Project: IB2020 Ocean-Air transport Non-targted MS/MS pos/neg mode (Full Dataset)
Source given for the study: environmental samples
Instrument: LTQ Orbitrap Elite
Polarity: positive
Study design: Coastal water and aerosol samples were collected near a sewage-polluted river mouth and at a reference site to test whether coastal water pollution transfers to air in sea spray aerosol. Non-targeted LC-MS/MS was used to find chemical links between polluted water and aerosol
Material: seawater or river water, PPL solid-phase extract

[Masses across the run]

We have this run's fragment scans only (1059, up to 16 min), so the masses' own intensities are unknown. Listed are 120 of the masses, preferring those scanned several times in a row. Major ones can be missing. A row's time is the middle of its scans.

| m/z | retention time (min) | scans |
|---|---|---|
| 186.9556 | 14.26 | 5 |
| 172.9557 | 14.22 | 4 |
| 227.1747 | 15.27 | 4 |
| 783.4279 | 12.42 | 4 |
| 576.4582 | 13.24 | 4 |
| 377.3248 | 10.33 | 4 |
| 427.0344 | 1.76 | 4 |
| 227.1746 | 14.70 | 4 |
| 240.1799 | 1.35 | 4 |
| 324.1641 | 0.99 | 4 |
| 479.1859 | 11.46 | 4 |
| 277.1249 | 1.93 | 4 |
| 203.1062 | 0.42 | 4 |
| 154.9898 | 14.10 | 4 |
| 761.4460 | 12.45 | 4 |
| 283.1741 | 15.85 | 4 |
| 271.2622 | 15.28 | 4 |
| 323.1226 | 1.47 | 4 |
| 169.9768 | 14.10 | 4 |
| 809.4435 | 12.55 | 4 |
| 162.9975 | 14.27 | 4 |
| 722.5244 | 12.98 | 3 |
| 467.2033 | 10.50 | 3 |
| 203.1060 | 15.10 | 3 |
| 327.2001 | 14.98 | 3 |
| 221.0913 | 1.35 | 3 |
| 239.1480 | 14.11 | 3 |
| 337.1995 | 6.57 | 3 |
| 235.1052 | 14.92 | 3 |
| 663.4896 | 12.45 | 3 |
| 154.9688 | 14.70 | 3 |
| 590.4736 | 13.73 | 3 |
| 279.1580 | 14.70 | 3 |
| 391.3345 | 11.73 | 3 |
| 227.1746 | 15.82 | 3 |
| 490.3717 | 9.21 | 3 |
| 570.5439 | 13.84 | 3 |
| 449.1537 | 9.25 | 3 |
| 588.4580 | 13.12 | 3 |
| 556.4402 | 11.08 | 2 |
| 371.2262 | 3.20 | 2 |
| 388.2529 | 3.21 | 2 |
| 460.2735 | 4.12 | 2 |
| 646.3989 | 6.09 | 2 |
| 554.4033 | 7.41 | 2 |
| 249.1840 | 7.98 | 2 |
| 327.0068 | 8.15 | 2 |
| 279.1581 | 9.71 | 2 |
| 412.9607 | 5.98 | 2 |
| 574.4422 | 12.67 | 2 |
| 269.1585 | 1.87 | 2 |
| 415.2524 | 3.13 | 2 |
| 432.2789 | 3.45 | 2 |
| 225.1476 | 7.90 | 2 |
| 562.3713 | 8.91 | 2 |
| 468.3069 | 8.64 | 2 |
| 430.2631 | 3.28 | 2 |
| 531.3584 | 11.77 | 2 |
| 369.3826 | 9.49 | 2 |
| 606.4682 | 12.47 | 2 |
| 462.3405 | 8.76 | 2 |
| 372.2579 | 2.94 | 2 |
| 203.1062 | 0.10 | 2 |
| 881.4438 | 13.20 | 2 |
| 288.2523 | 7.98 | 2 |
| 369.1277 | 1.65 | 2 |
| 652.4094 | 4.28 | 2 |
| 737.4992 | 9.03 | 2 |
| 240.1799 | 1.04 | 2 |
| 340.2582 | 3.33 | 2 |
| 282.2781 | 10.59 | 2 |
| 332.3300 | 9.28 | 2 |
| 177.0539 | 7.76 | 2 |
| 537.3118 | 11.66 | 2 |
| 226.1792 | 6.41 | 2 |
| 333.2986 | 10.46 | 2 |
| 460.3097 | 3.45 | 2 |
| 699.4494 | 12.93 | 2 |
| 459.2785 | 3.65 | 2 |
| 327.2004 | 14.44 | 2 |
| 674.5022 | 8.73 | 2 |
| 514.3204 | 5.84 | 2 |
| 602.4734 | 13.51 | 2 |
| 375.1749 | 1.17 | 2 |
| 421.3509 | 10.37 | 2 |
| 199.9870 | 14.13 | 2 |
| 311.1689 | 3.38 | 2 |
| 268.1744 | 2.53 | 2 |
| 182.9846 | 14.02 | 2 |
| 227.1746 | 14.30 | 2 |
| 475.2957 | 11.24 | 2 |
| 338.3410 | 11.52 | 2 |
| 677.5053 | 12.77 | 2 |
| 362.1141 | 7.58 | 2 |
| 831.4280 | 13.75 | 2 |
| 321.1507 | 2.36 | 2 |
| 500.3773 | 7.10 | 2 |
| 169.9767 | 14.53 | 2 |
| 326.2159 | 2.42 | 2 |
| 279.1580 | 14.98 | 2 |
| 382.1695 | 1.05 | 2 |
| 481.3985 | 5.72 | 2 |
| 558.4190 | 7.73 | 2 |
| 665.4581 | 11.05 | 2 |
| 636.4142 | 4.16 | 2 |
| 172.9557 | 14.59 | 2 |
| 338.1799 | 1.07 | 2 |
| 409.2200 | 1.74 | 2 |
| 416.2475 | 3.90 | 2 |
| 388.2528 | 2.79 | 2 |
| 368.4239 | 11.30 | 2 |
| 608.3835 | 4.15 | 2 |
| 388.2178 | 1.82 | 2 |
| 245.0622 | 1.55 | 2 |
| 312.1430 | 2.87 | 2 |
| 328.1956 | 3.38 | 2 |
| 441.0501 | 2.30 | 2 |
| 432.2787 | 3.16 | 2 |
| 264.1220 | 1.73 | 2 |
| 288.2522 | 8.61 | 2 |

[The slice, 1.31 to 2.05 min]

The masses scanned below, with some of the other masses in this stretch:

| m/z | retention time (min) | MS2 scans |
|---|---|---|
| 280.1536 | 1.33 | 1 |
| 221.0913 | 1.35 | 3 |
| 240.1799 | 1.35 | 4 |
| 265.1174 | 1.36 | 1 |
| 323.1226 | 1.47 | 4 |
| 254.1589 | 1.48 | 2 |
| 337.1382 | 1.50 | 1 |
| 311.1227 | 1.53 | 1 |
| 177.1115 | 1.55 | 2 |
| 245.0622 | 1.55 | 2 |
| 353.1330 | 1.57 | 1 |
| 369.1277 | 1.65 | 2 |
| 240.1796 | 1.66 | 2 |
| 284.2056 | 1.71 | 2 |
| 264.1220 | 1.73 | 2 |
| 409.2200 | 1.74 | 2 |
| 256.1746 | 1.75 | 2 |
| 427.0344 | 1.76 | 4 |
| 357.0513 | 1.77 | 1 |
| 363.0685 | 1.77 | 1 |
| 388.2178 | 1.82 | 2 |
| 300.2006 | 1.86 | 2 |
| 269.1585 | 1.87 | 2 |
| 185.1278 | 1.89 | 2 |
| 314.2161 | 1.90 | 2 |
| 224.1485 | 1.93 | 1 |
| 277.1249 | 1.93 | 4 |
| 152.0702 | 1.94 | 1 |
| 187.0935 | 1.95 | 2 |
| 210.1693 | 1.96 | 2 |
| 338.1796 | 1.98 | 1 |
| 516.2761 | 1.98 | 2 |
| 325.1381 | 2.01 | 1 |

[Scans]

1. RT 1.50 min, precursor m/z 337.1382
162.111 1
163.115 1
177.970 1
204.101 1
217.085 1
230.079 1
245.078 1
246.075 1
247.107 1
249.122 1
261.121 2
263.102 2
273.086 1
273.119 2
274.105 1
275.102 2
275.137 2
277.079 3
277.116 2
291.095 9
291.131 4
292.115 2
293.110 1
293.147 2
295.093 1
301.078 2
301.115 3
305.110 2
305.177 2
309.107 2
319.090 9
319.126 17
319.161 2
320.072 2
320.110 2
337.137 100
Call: Tentative composition C16H21N2O6+.
Peak formulas, by exact mass: m/z 162.111 C7H16NO3+; m/z 204.101 C12H14NO2+; m/z 217.085 C13H13O3+; m/z 246.075 C13H12NO4+ (loss of C3H9NO2); m/z 247.107 C13H15N2O3+ (loss of C3H6O3); m/z 249.122 C13H17N2O3+ (loss of C3H4O3); m/z 261.121 C14H17N2O3+ (loss of C2H4O3); m/z 263.102 C13H15N2O4+ (loss of C3H6O2); m/z 273.086 C14H13N2O4+; m/z 274.105 C15H16NO4+ (loss of CH5NO2); m/z 275.137 C15H19N2O3+ (loss of CH2O3); m/z 277.079 C13H13N2O5+ (loss of C3H8O); m/z 277.116 C14H17N2O4+ (loss of C2H4O2); m/z 291.095 C14H15N2O5+ (loss of C2H6O); m/z 291.131 C15H19N2O4+ (loss of CH2O2); m/z 292.115 C15H18NO5+ (loss of CH3NO); m/z 293.110 C14H17N2O5+ (loss of C2H4O); m/z 293.147 C15H21N2O4+ (loss of CO2); m/z 305.110 C15H17N2O5+ (loss of CH4O); m/z 319.126 C16H19N2O5+ (loss of H2O); m/z 320.110 C16H18NO6+ (loss of NH3); m/z 337.137 precursor

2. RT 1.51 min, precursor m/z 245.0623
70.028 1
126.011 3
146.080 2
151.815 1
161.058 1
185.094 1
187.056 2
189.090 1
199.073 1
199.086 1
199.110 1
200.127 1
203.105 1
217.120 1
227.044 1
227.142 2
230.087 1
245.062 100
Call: By mass alone: 70.028 C3H4NO+. No formula scored well. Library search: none.

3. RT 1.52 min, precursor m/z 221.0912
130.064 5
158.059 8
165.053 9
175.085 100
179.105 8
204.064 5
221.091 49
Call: [M+H]+ of C11H12N2O3; best candidate, uncertain: Oxindolylalanine, NC(CC1C(=O)Nc2ccccc21)C(=O)O.
Possible structures for C11H12N2O3 [M+H]+ (probability): Oxindolylalanine, NC(CC1C(=O)Nc2ccccc21)C(=O)O, p=0.62; O=C(O)C1CC2c3ccccc3NOC2N1, p=0.04; 2-(3-amino-2-oxo-3,4-dihydro-1H-quinolin-4-yl)acetic acid, NC1C(=O)Nc2ccccc2C1CC(=O)O, p=0.04; O=C(O)C1CC2(O)c3ccccc3NC2N1, p=0.03; none of these, p=0.27
Peak formulas, by exact mass: m/z 130.064 C9H8N+ (loss of C2H5NO3); m/z 158.059 C10H8NO+ (loss of CH5NO2); m/z 165.053 C9H9O3+ (loss of C2H4N2); m/z 175.085 C10H11N2O+ (loss of CH2O2); m/z 204.064 C11H10NO3+ (loss of NH3); m/z 221.091 precursor

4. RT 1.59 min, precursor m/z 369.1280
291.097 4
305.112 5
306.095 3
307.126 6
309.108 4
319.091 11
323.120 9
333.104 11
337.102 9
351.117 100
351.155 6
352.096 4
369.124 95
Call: Mass differences fit H2O to 351.117. Tentative formulas, best first: C16H21N2O8+ 0.92. The first would be C16H20N2O8 as [M+H]+. Under C16H21N2O8+: fragment formulas: 351.117 C16H19N2O7+, 319.091 C15H15N2O6+, 307.126 C15H19N2O5+, 305.112 C15H17N2O5+. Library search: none.

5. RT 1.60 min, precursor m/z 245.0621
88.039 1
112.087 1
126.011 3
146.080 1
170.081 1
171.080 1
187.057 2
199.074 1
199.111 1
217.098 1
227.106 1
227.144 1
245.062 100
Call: By mass alone: 88.039 C3H6NO2+. No formula scored well. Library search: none.

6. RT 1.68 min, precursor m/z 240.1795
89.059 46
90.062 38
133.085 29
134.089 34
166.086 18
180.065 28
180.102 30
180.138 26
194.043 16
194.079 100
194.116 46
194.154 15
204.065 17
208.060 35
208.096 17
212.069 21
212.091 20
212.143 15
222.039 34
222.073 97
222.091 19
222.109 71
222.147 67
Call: Ion formula C10H26NO5+; adduct and structure open. This scan alone may not settle the call.

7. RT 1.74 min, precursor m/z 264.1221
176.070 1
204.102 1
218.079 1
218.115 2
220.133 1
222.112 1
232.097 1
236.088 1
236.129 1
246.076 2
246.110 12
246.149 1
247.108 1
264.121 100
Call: Tentative composition C14H18NO4+. Another ion of the same compound would help confirm this.
Peak formulas, by exact mass: m/z 176.070 C10H10NO2+ (loss of C4H8O2); m/z 218.079 C12H12NO3+ (loss of C2H6O); m/z 246.110 C14H16NO3+ (loss of H2O); m/z 264.121 precursor

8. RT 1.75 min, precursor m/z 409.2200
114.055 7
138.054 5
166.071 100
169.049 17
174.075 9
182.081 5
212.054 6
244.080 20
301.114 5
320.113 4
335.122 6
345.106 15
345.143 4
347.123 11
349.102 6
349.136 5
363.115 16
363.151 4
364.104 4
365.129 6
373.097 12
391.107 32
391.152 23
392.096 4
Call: By mass alone: 174.075 C7H12NO4+, 169.049 C8H9O4+, 166.071 C6H8N5O+, 114.055 C5H8NO2+. No formula scored well. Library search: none.

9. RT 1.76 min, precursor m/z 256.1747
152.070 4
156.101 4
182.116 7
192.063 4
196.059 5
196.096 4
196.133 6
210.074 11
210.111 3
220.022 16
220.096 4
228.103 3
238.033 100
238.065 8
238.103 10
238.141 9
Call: Ion formula C10H26NO6+; adduct and structure open. Another ion of the same compound would help confirm this.

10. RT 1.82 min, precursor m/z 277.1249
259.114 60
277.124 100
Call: C10H22NaO7+; most likely C10H22O7 as [M+Na]+. No structure assigned. This scan alone may not settle the call.
Peak formulas, by exact mass: m/z 259.114 C10H20NaO6+ (loss of H2O); m/z 277.124 precursor

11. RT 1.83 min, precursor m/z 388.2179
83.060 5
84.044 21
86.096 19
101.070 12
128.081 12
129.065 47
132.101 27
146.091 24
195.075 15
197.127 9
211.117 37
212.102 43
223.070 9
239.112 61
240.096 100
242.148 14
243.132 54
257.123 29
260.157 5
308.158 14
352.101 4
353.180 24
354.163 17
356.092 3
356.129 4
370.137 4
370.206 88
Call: C16H30N5O6+; most likely C16H29N5O6 as [M+H]+. No structure assigned.
Possible structures for C16H29N5O6 [M+H]+ (probability): Gln-Gln-Leu, CC(C)CC(NC(=O)C(CCC(N)=O)NC(=O)C(N)CCC(N)=O)C(=O)O, p=0.28; Gln-Gln-Ile, CCC(C)C(NC(=O)C(CCC(N)=O)NC(=O)C(N)CCC(N)=O)C(=O)O, p=0.15; none of these, p=0.57
Peak formulas, by exact mass: m/z 83.060 C4H7N2+; m/z 84.044 C4H6NO+; m/z 86.096 C5H12N+; m/z 101.070 C4H9N2O+; m/z 128.081 C5H10N3O+; m/z 129.065 C5H9N2O2+; m/z 132.101 C6H14NO2+; m/z 146.091 C5H12N3O2+; m/z 195.075 C9H11N2O3+; m/z 197.127 C10H17N2O2+; m/z 211.117 C9H15N4O2+; m/z 212.102 C9H14N3O3+; m/z 239.112 C10H15N4O3+; m/z 240.096 C10H14N3O4+; m/z 242.148 C11H20N3O3+; m/z 243.132 C11H19N2O4+; m/z 257.123 C10H17N4O4+; m/z 308.158 C15H22N3O4+; m/z 353.180 C16H25N4O5+ (loss of H2O + NH3); m/z 370.206 C16H28N5O5+ (loss of H2O)

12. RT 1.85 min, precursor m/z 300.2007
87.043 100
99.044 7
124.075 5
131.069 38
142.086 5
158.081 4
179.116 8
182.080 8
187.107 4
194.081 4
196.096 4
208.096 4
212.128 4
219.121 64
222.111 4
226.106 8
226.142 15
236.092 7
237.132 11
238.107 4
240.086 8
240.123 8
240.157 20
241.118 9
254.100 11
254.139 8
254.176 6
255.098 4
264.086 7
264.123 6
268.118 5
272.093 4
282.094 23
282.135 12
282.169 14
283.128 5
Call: [M+NH4]+ of C12H26O7; best candidate, uncertain: Hexaethylene glycol, OCCOCCOCCOCCOCCOCCO. This scan alone may not settle the call.
Possible structures for C12H26O7 [M+NH4]+ (probability): Hexaethylene glycol, OCCOCCOCCOCCOCCOCCO, p=0.57; none of these, p=0.43
Peak formulas, by exact mass: m/z 87.043 C4H7O2+; m/z 99.044 C5H7O2+; m/z 131.069 C6H11O3+; m/z 212.128 C11H18NO3+; m/z 219.121 C10H19O5+; m/z 237.132 C10H21O6+

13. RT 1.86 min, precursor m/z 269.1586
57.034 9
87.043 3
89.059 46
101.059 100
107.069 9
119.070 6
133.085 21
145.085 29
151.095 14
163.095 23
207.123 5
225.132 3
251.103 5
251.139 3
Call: Tentative formulas, best first: C11H25O7+ 0.85. The first would be C11H24O7 as [M+H]+. Under C11H25O7+: assigned ions: 163.095 C7H15O4+, 151.095 C6H15O4+, 145.085 C7H13O3+, 133.085 C6H13O3+, 119.070 C5H11O3+, 107.069 C4H11O3+, 101.059 C5H9O2+, 89.059 C4H9O2+, 57.034 C3H5O+. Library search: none.

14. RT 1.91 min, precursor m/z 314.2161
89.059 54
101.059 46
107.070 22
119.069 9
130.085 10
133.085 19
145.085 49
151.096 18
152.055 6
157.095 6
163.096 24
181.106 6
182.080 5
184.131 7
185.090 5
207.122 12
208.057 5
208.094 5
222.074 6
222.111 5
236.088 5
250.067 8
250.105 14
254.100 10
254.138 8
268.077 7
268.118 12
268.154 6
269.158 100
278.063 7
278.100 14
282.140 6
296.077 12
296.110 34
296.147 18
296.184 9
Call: C13H32NO7+; most likely C13H28O7 as [M+NH4]+. No structure assigned.
Peak formulas, by exact mass: m/z 89.059 C4H9O2+; m/z 101.059 C5H9O2+; m/z 107.070 C4H11O3+; m/z 119.069 C5H11O3+; m/z 133.085 C6H13O3+; m/z 145.085 C7H13O3+; m/z 151.096 C6H15O4+; m/z 152.055 C4H10NO5+; m/z 163.096 C7H15O4+; m/z 181.106 C7H17O5+; m/z 184.131 C10H18NO2+; m/z 269.158 C11H25O7+ (loss of C2H7N)

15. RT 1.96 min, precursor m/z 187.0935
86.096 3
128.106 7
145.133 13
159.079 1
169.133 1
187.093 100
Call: No formula scored well. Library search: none.

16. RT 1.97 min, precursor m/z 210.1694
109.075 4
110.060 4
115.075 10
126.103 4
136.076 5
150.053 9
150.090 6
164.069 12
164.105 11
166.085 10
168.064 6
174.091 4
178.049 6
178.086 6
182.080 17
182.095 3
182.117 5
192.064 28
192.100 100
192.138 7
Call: Tentative composition C9H24NO4+. Another ion of the same compound would help confirm this.

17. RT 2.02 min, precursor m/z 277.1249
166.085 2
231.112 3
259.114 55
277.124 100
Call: C10H22NaO7+; most likely C10H22O7 as [M+Na]+. No structure assigned. This scan alone may not settle the call.
Peak formulas, by exact mass: m/z 259.114 C10H20NaO6+ (loss of H2O); m/z 277.124 precursor

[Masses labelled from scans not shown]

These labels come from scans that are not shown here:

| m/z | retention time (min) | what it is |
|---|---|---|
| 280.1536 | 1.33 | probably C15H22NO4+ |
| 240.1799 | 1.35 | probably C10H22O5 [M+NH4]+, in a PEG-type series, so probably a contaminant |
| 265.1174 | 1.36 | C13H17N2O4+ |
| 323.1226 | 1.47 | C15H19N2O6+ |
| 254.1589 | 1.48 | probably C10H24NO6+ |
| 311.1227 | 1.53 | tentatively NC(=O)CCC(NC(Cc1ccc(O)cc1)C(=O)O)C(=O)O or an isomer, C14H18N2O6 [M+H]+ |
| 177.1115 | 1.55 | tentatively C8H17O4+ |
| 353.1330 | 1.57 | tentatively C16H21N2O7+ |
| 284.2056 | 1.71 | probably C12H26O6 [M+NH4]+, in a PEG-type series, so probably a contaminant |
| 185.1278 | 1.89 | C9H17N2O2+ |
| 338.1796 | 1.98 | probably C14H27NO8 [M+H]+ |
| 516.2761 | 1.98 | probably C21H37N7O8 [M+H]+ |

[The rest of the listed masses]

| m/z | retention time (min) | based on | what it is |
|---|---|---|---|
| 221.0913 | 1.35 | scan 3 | tentatively Oxindolylalanine, C11H12N2O3 [M+H]+ |
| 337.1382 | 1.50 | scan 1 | tentatively C16H21N2O6+ |
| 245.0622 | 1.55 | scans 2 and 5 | not assigned |
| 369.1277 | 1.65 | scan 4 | not assigned |
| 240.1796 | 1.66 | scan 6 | probably C10H26NO5+, in a PEG-type series, so probably a contaminant |
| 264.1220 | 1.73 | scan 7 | tentatively C14H18NO4+ |
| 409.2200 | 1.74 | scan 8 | not assigned |
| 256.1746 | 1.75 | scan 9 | probably C10H26NO6+, in a PEG-type series, so probably a contaminant |
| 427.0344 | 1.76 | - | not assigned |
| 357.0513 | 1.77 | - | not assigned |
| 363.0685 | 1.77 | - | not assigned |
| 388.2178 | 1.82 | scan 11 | probably C16H29N5O6 [M+H]+ |
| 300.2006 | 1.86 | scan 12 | tentatively Hexaethylene glycol, C12H26O7 [M+NH4]+, usually a lab contaminant |
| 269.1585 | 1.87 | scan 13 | not assigned |
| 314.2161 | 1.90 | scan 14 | probably C13H28O7 [M+NH4]+ |
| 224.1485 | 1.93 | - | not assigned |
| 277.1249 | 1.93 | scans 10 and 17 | probably C10H22O7 [M+Na]+ |
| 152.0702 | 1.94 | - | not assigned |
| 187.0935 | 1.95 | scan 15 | not assigned |
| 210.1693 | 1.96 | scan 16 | tentatively C9H24NO4+ |
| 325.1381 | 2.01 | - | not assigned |